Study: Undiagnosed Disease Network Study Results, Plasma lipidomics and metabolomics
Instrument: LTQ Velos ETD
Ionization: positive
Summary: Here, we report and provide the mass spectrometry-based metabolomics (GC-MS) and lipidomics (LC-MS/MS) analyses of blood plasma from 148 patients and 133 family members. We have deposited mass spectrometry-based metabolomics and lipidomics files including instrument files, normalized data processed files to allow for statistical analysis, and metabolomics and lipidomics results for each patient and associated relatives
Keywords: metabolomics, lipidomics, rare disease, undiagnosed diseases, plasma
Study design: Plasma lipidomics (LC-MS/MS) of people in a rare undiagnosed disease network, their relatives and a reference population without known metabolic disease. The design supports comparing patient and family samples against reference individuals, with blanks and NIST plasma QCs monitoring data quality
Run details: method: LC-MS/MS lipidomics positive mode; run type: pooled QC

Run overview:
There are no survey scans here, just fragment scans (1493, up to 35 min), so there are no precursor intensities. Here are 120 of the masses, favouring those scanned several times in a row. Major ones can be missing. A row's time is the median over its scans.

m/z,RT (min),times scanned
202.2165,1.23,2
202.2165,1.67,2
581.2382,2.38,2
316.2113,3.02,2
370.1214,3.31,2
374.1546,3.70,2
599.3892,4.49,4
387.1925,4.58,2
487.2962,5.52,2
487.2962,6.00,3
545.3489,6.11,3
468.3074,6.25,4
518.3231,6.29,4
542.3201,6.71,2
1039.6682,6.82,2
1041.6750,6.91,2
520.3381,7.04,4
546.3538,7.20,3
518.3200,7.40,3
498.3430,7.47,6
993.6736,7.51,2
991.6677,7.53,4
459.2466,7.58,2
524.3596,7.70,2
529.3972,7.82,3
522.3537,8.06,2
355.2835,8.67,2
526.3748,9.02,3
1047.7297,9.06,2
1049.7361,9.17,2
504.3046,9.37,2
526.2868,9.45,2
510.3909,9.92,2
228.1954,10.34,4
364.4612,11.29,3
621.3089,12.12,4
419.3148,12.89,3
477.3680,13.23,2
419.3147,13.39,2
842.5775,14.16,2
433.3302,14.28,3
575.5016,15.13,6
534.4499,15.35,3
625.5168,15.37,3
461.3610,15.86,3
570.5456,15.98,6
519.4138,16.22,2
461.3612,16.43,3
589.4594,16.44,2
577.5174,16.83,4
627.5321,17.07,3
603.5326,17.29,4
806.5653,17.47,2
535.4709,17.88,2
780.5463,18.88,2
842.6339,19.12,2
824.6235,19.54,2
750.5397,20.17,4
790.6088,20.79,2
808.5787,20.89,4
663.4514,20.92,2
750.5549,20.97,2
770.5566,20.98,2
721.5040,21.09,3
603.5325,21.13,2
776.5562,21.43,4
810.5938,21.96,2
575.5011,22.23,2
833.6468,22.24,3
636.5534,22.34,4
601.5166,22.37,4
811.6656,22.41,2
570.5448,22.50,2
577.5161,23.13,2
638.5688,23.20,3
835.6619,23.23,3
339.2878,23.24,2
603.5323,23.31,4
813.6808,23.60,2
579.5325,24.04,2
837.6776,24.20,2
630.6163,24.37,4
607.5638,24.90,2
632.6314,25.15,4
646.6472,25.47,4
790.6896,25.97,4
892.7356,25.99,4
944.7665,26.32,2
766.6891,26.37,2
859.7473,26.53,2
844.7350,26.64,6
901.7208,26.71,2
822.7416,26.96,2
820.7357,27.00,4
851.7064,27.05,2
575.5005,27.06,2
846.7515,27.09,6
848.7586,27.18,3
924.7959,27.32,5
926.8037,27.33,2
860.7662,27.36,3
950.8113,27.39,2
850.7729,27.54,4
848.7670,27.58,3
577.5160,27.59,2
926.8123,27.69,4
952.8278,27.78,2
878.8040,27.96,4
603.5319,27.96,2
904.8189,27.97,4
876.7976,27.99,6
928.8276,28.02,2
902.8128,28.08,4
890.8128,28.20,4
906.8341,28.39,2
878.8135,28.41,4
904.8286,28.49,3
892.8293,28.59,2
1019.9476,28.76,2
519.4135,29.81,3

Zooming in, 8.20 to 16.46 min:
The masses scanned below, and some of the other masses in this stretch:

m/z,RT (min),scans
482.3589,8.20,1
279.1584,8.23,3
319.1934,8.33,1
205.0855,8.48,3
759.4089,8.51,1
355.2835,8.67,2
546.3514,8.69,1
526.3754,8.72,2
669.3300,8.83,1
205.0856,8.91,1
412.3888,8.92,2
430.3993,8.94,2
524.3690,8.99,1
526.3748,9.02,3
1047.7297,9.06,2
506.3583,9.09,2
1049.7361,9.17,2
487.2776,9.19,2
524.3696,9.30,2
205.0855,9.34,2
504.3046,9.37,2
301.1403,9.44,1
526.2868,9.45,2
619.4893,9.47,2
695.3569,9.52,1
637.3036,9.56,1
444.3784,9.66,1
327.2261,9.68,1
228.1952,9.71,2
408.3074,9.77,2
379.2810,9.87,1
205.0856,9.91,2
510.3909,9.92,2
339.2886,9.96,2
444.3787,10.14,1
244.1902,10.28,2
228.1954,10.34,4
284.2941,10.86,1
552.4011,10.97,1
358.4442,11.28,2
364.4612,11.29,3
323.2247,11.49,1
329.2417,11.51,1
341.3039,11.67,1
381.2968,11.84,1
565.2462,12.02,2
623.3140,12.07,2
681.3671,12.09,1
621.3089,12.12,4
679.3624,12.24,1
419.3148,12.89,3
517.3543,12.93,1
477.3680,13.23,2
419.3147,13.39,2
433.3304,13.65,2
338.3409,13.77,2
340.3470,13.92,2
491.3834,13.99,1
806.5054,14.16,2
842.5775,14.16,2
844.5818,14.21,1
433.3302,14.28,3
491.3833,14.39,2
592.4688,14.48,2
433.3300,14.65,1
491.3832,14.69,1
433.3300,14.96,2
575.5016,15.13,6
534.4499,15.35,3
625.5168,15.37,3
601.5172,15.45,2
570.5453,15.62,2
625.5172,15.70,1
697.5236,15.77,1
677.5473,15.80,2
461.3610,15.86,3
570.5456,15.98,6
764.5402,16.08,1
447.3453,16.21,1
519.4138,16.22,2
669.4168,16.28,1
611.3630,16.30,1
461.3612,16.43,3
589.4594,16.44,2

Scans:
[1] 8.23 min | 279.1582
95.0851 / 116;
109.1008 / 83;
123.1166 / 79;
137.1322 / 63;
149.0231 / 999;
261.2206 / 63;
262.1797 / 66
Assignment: C16H23O4+; most likely C16H22O4 as [M+H]+. No structure assigned. Likely class: Benzene and substituted derivatives.
Peaks: 95.0851 C7H11+ (C9H12O4 lost) | 109.1008 C8H13+ (C8H10O4 lost) | 123.1166 C9H15+ (C7H8O4 lost) | 137.1322 C10H17+ (C6H6O4 lost) | 149.0231 C8H5O3+ (C8H18O lost)

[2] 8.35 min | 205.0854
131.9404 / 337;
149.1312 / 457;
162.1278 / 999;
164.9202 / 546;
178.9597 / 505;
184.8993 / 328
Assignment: Likely inorganic or metal-containing ion. This scan alone may not settle the call.

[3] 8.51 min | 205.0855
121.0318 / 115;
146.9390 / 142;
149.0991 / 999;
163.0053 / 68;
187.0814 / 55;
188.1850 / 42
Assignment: Tentative composition C12H13O3+. This scan alone may not settle the call. Much of the strong signal is not assigned to this ion.

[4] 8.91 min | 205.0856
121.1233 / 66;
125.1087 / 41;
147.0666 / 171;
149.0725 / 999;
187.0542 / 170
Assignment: Tentative composition C12H13O3+. This scan alone may not settle the call. Much of the strong signal is not assigned to this ion.

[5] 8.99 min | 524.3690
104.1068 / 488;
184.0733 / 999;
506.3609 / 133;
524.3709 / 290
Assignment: Lipid: LPC 18:0 (C26H54NO7P, [M+H]+).
Peaks: 104.1068 C5H14NO+ | 184.0733 C5H15NO4P+ | 506.3609 C26H53NO6P+ (H2O lost) | 524.3709 C26H55NO7P+ precursor

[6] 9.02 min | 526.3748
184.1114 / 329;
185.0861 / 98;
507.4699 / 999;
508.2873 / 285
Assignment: Tentative composition C26H55NO7P+. What was isolated is the M+2 isotope of that ion.

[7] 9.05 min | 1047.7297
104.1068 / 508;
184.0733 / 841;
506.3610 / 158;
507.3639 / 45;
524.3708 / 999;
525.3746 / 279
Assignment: Comes out with scan 5, and together they fit one molecule, C26H54NO7P, as [M+H]+ there and [2M+H]+ here. That would make the ion C52H109N2O14P2+.
Peaks: 104.1068 C5H14NO+ | 184.0733 C5H15NO4P+

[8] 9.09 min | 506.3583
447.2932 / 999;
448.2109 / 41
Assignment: Tentative composition C26H53NO6P+. This ion alone may not settle the call.

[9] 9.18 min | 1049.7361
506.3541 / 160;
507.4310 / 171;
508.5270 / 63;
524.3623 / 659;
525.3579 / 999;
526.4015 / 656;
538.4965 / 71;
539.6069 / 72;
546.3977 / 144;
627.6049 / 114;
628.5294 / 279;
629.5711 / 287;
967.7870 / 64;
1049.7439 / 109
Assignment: Composition C52H109N2O14P2+; not identified further. What was isolated is the M+2 isotope of that ion.

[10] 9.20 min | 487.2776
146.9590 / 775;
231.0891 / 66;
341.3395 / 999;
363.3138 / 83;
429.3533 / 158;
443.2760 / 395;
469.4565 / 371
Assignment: Tentative composition C23H45NaO7P+. This scan alone may not settle the call.

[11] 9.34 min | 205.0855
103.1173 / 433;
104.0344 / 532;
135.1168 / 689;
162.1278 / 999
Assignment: Tentative composition C12H13O3+. This scan alone may not settle the call.

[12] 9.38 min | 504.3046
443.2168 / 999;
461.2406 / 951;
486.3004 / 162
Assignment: Composition C23H48NNaO7P+; not identified further. This scan alone may not settle the call. Much of the strong signal is not assigned to this ion.

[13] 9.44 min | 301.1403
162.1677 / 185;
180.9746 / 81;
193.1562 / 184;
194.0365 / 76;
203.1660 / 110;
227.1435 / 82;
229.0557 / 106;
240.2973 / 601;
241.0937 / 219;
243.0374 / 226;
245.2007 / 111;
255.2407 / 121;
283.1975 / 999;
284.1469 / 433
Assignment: Composition C16H22NaO4+; not identified further. This ion alone may not settle the call. Much of the strong signal is not assigned to this ion.

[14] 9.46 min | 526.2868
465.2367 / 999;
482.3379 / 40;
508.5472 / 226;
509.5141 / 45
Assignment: Candidate ion formulas, none certain: C25H46NNaO7P+, score 0.21.

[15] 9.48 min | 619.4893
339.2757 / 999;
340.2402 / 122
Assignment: Tentative composition C36H68NaO6+. This scan alone may not settle the call. Much of the strong signal is not assigned to this ion.

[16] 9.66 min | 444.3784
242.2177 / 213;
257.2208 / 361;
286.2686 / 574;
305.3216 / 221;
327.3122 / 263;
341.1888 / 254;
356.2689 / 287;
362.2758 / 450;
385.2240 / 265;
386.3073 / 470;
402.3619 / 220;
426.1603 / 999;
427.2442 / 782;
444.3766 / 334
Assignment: Likely siloxane background ion. This scan alone may not settle the call.

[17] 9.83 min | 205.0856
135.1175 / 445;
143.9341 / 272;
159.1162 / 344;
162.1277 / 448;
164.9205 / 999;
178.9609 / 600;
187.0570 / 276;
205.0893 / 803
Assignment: Tentative composition C12H13O3+. This scan alone may not settle the call.

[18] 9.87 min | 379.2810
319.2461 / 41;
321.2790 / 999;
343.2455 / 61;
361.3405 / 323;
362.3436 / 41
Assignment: Probably MG 18:1, C21H40O4, as [M+Na]+. This ion alone may not settle the call.
Peaks: 321.2790 C21H37O2+

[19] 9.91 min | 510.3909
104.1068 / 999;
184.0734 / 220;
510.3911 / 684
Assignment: Probably LPC O-18:0, C26H56NO6P, as [M+H]+.
Peaks: 104.1068 C5H14NO+ | 184.0734 C5H15NO4P+ | 510.3911 C26H57NO6P+ precursor

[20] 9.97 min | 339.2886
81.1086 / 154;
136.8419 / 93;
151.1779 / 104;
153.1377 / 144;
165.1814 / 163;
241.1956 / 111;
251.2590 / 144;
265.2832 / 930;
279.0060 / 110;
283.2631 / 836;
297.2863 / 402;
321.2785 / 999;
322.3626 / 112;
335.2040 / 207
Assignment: Tentative composition C21H39O3+. Much of the strong signal is not assigned to this ion.

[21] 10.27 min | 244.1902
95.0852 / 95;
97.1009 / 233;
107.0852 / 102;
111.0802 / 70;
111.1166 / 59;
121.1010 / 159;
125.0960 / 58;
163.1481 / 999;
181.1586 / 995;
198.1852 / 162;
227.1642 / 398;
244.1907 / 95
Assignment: Composition C13H26NO3+; not identified further.
Peaks: 95.0852 C7H11+ (C6H15NO3 lost) | 97.1009 C7H13+ (C6H13NO3 lost) | 107.0852 C8H11+ | 111.0802 C7H11O+ (C6H15NO2 lost) | 111.1166 C8H15+ (C5H11NO3 lost) | 121.1010 C9H13+ | 125.0960 C8H13O+ (C5H13NO2 lost) | 163.1481 C12H19+ | 181.1586 C12H21O+ (CH5NO2 lost) | 198.1852 C12H24NO+ (CH2O2 lost) | 227.1642 C13H23O3+ (NH3 lost) | 244.1907 C13H26NO3+ precursor

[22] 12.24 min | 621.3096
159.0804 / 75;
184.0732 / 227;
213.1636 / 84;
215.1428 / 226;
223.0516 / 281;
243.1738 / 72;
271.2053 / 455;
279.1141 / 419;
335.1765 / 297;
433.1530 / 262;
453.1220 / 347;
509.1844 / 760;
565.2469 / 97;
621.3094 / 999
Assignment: C33H51O7P2+; most likely C33H50O7P2 as [M+H]+. No structure assigned. Likely class: Benzene and substituted derivatives.
Peaks: 159.0804 C11H11O+ | 213.1636 C16H21+ | 215.1428 C15H19O+ | 223.0516 C11H12O3P+ | 243.1738 C17H23O+ | 271.2053 C19H27O+ | 279.1141 C15H20O3P+ | 335.1765 C19H28O3P+ | 433.1530 C19H31O7P2+ (C14H20 lost) | 453.1220 C21H27O7P2+ (C12H24 lost) | 509.1844 C25H35O7P2+ (C8H16 lost) | 565.2469 C29H43O7P2+ (C4H8 lost) | 621.3094 C33H51O7P2+ precursor

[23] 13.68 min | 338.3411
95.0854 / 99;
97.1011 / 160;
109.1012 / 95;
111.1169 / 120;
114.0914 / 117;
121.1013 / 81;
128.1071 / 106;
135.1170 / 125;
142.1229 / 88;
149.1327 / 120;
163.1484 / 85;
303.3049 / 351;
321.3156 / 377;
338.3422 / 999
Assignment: FA 22:1 amide, C22H43NO, [M+H]+ (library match). Class: fatty acid amide.
Peaks: 97.1011 C7H13+ | 109.1012 C8H13+ | 111.1169 C8H15+ | 114.0914 C6H12NO+ | 121.1013 C9H13+ | 128.1071 C7H14NO+ | 135.1170 C10H15+ | 142.1229 C8H16NO+ (C14H28 lost) | 149.1327 C11H17+ | 163.1484 C12H19+ | 303.3049 C22H39+ (H2O + NH3 lost) | 321.3156 C22H41O+ (NH3 lost) | 338.3422 C22H44NO+ precursor

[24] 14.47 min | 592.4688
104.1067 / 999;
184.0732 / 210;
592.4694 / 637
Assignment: Lipid LPC O-24:1 (C32H66NO6P, [M+H]+); chains and positions are not fixed.
Peaks: 104.1067 C5H14NO+ | 184.0732 C5H15NO4P+ | 592.4694 C32H67NO6P+ precursor

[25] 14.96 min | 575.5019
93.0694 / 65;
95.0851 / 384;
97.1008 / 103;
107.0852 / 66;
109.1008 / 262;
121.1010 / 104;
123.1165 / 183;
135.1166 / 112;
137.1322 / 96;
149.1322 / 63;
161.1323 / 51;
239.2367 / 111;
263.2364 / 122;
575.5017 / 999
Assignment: Composition C37H67O4+; not identified further. Likely class: Glycerolipids.
Peaks: 93.0694 C7H9+ | 95.0851 C7H11+ | 97.1008 C7H13+ | 107.0852 C8H11+ | 109.1008 C8H13+ | 121.1010 C9H13+ | 123.1165 C9H15+ | 135.1166 C10H15+ | 137.1322 C10H17+ | 149.1322 C11H17+ | 161.1323 C12H17+ | 239.2367 C16H31O+ | 263.2364 C18H31O+ | 575.5017 C37H67O4+ precursor

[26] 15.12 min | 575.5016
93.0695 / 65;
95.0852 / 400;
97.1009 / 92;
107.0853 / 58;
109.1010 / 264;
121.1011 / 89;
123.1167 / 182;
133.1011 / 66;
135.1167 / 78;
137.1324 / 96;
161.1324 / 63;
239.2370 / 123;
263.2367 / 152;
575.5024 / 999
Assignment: Composition C37H67O4+; not identified further. Likely class: Glycerolipids.
Peaks: 93.0695 C7H9+ | 95.0852 C7H11+ | 97.1009 C7H13+ | 107.0853 C8H11+ | 109.1010 C8H13+ | 121.1011 C9H13+ | 123.1167 C9H15+ | 133.1011 C10H13+ | 135.1167 C10H15+ | 137.1324 C10H17+ | 161.1324 C12H17+ | 239.2370 C16H31O+ | 263.2367 C18H31O+ | 575.5024 C37H67O4+ precursor

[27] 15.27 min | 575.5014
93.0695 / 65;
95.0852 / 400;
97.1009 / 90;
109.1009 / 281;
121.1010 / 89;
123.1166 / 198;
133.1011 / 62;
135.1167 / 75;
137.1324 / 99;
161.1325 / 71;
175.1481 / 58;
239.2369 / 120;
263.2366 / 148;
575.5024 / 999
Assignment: Composition C37H67O4+; not identified further. Likely class: Glycerolipids.
Peaks: 93.0695 C7H9+ | 95.0852 C7H11+ | 97.1009 C7H13+ | 109.1009 C8H13+ | 121.1010 C9H13+ | 123.1166 C9H15+ | 133.1011 C10H13+ | 135.1167 C10H15+ | 137.1324 C10H17+ | 161.1325 C12H17+ | 175.1481 C13H19+ | 239.2369 C16H31O+ | 263.2366 C18H31O+ | 575.5024 C37H67O4+ precursor

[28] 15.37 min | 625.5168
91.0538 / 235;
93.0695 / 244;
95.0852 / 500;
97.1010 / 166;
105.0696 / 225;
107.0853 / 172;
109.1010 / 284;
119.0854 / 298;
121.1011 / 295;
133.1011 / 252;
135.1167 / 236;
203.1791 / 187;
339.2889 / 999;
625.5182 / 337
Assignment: C41H69O4+; most likely C41H70O5 as [M+H-H2O]+. No structure assigned. Likely class: Glycerolipids.
Peaks: 91.0538 C7H7+ | 93.0695 C7H9+ | 95.0852 C7H11+ | 97.1010 C7H13+ | 105.0696 C8H9+ | 107.0853 C8H11+ | 109.1010 C8H13+ | 119.0854 C9H11+ | 121.1011 C9H13+ | 133.1011 C10H13+ | 135.1167 C10H15+ | 203.1791 C15H23+ | 339.2889 C21H39O3+ | 625.5182 C41H69O4+ precursor

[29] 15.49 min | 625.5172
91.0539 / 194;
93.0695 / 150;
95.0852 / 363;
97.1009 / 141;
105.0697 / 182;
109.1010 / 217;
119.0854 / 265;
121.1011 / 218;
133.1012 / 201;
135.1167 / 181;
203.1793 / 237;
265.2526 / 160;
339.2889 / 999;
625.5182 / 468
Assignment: C41H69O4+; most likely C41H70O5 as [M+H-H2O]+. No structure assigned. Likely class: Glycerolipids.
Peaks: 91.0539 C7H7+ | 93.0695 C7H9+ | 95.0852 C7H11+ | 97.1009 C7H13+ | 105.0697 C8H9+ | 109.1010 C8H13+ | 119.0854 C9H11+ | 121.1011 C9H13+ | 133.1012 C10H13+ | 135.1167 C10H15+ | 203.1793 C15H23+ | 265.2526 C18H33O+ | 339.2889 C21H39O3+ | 625.5182 C41H69O4+ precursor

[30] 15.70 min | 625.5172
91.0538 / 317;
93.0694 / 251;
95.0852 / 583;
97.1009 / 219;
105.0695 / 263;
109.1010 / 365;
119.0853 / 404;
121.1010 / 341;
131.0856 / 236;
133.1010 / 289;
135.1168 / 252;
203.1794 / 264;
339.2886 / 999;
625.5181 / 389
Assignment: C41H69O4+; most likely C41H70O5 as [M+H-H2O]+. No structure assigned. Likely class: Glycerolipids.
Peaks: 91.0538 C7H7+ | 93.0694 C7H9+ | 95.0852 C7H11+ | 97.1009 C7H13+ | 105.0695 C8H9+ | 109.1010 C8H13+ | 119.0853 C9H11+ | 121.1010 C9H13+ | 131.0856 C10H11+ | 133.1010 C10H13+ | 135.1168 C10H15+ | 203.1794 C15H23+ | 339.2886 C21H39O3+ | 625.5181 C41H69O4+ precursor

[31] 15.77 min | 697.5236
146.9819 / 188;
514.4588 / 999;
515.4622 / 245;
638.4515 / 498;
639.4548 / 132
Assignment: Lipid SM 32:1;O2 (C37H75N2O6P, [M+Na]+); chains and positions are not fixed.
Peaks: 146.9819 C2H5NaO4P+ | 638.4515 C34H66NNaO6P+ (C3H9N lost)

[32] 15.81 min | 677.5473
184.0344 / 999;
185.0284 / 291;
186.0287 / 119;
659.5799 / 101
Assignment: Likely inorganic or metal-containing ion. This scan alone may not settle the call.

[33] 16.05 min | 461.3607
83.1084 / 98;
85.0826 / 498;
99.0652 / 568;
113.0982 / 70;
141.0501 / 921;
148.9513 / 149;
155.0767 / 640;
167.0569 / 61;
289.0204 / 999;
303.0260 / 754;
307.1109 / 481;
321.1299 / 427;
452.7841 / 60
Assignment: Tentative composition C29H49O4+. This scan alone may not settle the call. Much of the strong signal is not assigned to this ion.

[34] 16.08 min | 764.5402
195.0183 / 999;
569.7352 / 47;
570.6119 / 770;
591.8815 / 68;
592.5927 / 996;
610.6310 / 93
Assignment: Tentative composition C40H79NO10P+. This scan alone may not settle the call. Much of the strong signal is not assigned to this ion.

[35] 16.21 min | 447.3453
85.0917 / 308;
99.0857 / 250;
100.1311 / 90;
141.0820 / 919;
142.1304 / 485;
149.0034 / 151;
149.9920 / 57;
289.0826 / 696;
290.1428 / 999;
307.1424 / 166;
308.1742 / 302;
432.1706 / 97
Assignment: Tentative composition C28H47O4+. This scan alone may not settle the call. Much of the strong signal is not assigned to this ion.

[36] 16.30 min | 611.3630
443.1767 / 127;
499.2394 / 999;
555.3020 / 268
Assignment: Tentative composition C40H52O3P+. Likely class: Benzene and substituted derivatives.
Candidates for C40H51O3P [M+H]+, with the chance of each: CC(C)(C)c1ccc(OP(Oc2ccc(-c3ccccc3)cc2)Oc2ccc(C(C)(C)C)cc2C(C)(C)C)c(C(C)(C)C)c1 (in silico): 10% | not listed: 90%
Peaks: 443.1767 C28H28O3P+ (C12H24 lost) | 499.2394 C32H36O3P+ (C8H16 lost) | 555.3020 C36H44O3P+ (C4H8 lost)

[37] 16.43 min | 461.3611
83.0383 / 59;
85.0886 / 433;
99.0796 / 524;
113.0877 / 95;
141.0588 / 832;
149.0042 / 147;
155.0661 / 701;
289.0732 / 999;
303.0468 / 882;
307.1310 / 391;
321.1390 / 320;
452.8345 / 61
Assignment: Tentative composition C29H49O4+. This scan alone may not settle the call. Much of the strong signal is not assigned to this ion.

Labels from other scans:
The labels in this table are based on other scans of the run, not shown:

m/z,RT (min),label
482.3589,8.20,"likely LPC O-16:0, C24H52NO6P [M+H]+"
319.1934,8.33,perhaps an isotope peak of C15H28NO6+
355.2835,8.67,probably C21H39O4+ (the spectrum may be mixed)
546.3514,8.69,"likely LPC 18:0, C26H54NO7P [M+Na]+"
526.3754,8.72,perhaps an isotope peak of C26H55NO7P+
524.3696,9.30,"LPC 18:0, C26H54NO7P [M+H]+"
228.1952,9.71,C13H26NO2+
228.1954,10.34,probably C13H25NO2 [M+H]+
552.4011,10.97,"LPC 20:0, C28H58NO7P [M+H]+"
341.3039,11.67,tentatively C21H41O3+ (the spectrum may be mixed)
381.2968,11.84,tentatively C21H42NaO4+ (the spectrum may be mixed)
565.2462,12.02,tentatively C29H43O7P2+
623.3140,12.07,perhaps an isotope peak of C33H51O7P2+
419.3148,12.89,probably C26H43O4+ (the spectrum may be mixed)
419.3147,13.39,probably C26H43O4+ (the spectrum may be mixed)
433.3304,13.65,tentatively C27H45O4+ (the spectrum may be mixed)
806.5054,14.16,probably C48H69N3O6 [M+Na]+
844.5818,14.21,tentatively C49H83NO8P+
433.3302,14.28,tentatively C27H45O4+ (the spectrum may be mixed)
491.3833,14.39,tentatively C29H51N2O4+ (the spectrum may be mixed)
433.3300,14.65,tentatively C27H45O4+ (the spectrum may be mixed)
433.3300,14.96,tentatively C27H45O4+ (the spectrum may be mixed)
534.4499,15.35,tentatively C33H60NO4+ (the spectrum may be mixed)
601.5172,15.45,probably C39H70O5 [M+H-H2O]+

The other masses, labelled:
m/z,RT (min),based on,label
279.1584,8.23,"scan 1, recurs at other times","probably C16H22O4 [M+H]+ (perhaps background, or a peak's tail)"
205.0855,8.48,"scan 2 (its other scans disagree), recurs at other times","probably an inorganic or metal-containing ion (perhaps background, or a peak's tail)"
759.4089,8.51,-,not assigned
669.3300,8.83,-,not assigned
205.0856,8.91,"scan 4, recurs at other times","tentatively C12H13O3+ (the spectrum may be mixed) (perhaps background, or a peak's tail)"
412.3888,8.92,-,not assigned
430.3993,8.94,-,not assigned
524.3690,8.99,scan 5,"LPC 18:0, C26H54NO7P [M+H]+"
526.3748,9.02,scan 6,perhaps an isotope peak of C26H55NO7P+
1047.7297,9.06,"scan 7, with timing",probably [2M+H]+ of the molecule that gives 524.3690 (LPC 18:0)
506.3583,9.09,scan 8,tentatively C26H53NO6P+
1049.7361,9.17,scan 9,perhaps an isotope peak of C52H109N2O14P2+
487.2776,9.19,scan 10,tentatively C23H45NaO7P+
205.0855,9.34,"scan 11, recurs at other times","tentatively C12H13O3+ (perhaps background, or a peak's tail)"
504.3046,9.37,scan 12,probably C23H48NNaO7P+ (the spectrum may be mixed)
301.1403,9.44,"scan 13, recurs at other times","probably C16H22NaO4+ (the spectrum may be mixed) (perhaps background, or a peak's tail)"
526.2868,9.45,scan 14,not assigned
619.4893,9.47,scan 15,tentatively C36H68NaO6+ (the spectrum may be mixed)
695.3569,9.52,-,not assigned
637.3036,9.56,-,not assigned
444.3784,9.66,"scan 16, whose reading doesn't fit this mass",not assigned
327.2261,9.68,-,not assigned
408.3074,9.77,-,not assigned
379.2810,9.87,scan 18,"likely MG 18:1, C21H40O4 [M+Na]+"
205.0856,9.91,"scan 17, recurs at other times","tentatively C12H13O3+ (perhaps background, or a peak's tail)"
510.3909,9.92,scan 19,"likely LPC O-18:0, C26H56NO6P [M+H]+"
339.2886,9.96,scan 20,tentatively C21H39O3+ (the spectrum may be mixed)
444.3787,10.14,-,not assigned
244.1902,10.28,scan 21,C13H26NO3+
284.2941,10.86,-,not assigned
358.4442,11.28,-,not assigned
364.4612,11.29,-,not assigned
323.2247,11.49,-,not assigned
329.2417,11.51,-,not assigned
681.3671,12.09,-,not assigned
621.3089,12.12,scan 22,probably C33H50O7P2 [M+H]+
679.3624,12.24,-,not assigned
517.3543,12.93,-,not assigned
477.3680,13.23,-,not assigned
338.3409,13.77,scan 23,"putatively FA 22:1 amide, C22H43NO [M+H]+, usually a lab contaminant"
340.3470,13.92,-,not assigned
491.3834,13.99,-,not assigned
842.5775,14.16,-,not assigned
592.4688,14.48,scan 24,"LPC O-24:1, C32H66NO6P [M+H]+"
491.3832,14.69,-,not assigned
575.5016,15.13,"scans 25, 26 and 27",C37H67O4+
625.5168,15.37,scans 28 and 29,probably C41H70O5 [M+H-H2O]+
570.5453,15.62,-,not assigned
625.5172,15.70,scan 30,probably C41H70O5 [M+H-H2O]+
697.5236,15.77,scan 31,"SM 32:1;O2, C37H75N2O6P [M+Na]+"
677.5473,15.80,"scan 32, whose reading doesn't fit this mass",not assigned
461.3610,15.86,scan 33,tentatively C29H49O4+ (the spectrum may be mixed)
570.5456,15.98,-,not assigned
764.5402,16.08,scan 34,tentatively C40H79NO10P+ (the spectrum may be mixed)
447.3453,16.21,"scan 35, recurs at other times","tentatively C28H47O4+ (the spectrum may be mixed) (perhaps background, or a peak's tail)"
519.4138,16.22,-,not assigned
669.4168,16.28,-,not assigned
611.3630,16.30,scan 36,tentatively C40H52O3P+
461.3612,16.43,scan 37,tentatively C29H49O4+ (the spectrum may be mixed)
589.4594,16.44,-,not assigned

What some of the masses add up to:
- At 8.99 min, 2 masses probably come from one molecule, LPC 18:0 (C26H54NO7P): 524.3690 [M+H]+ and 1047.7297 [2M+H]+.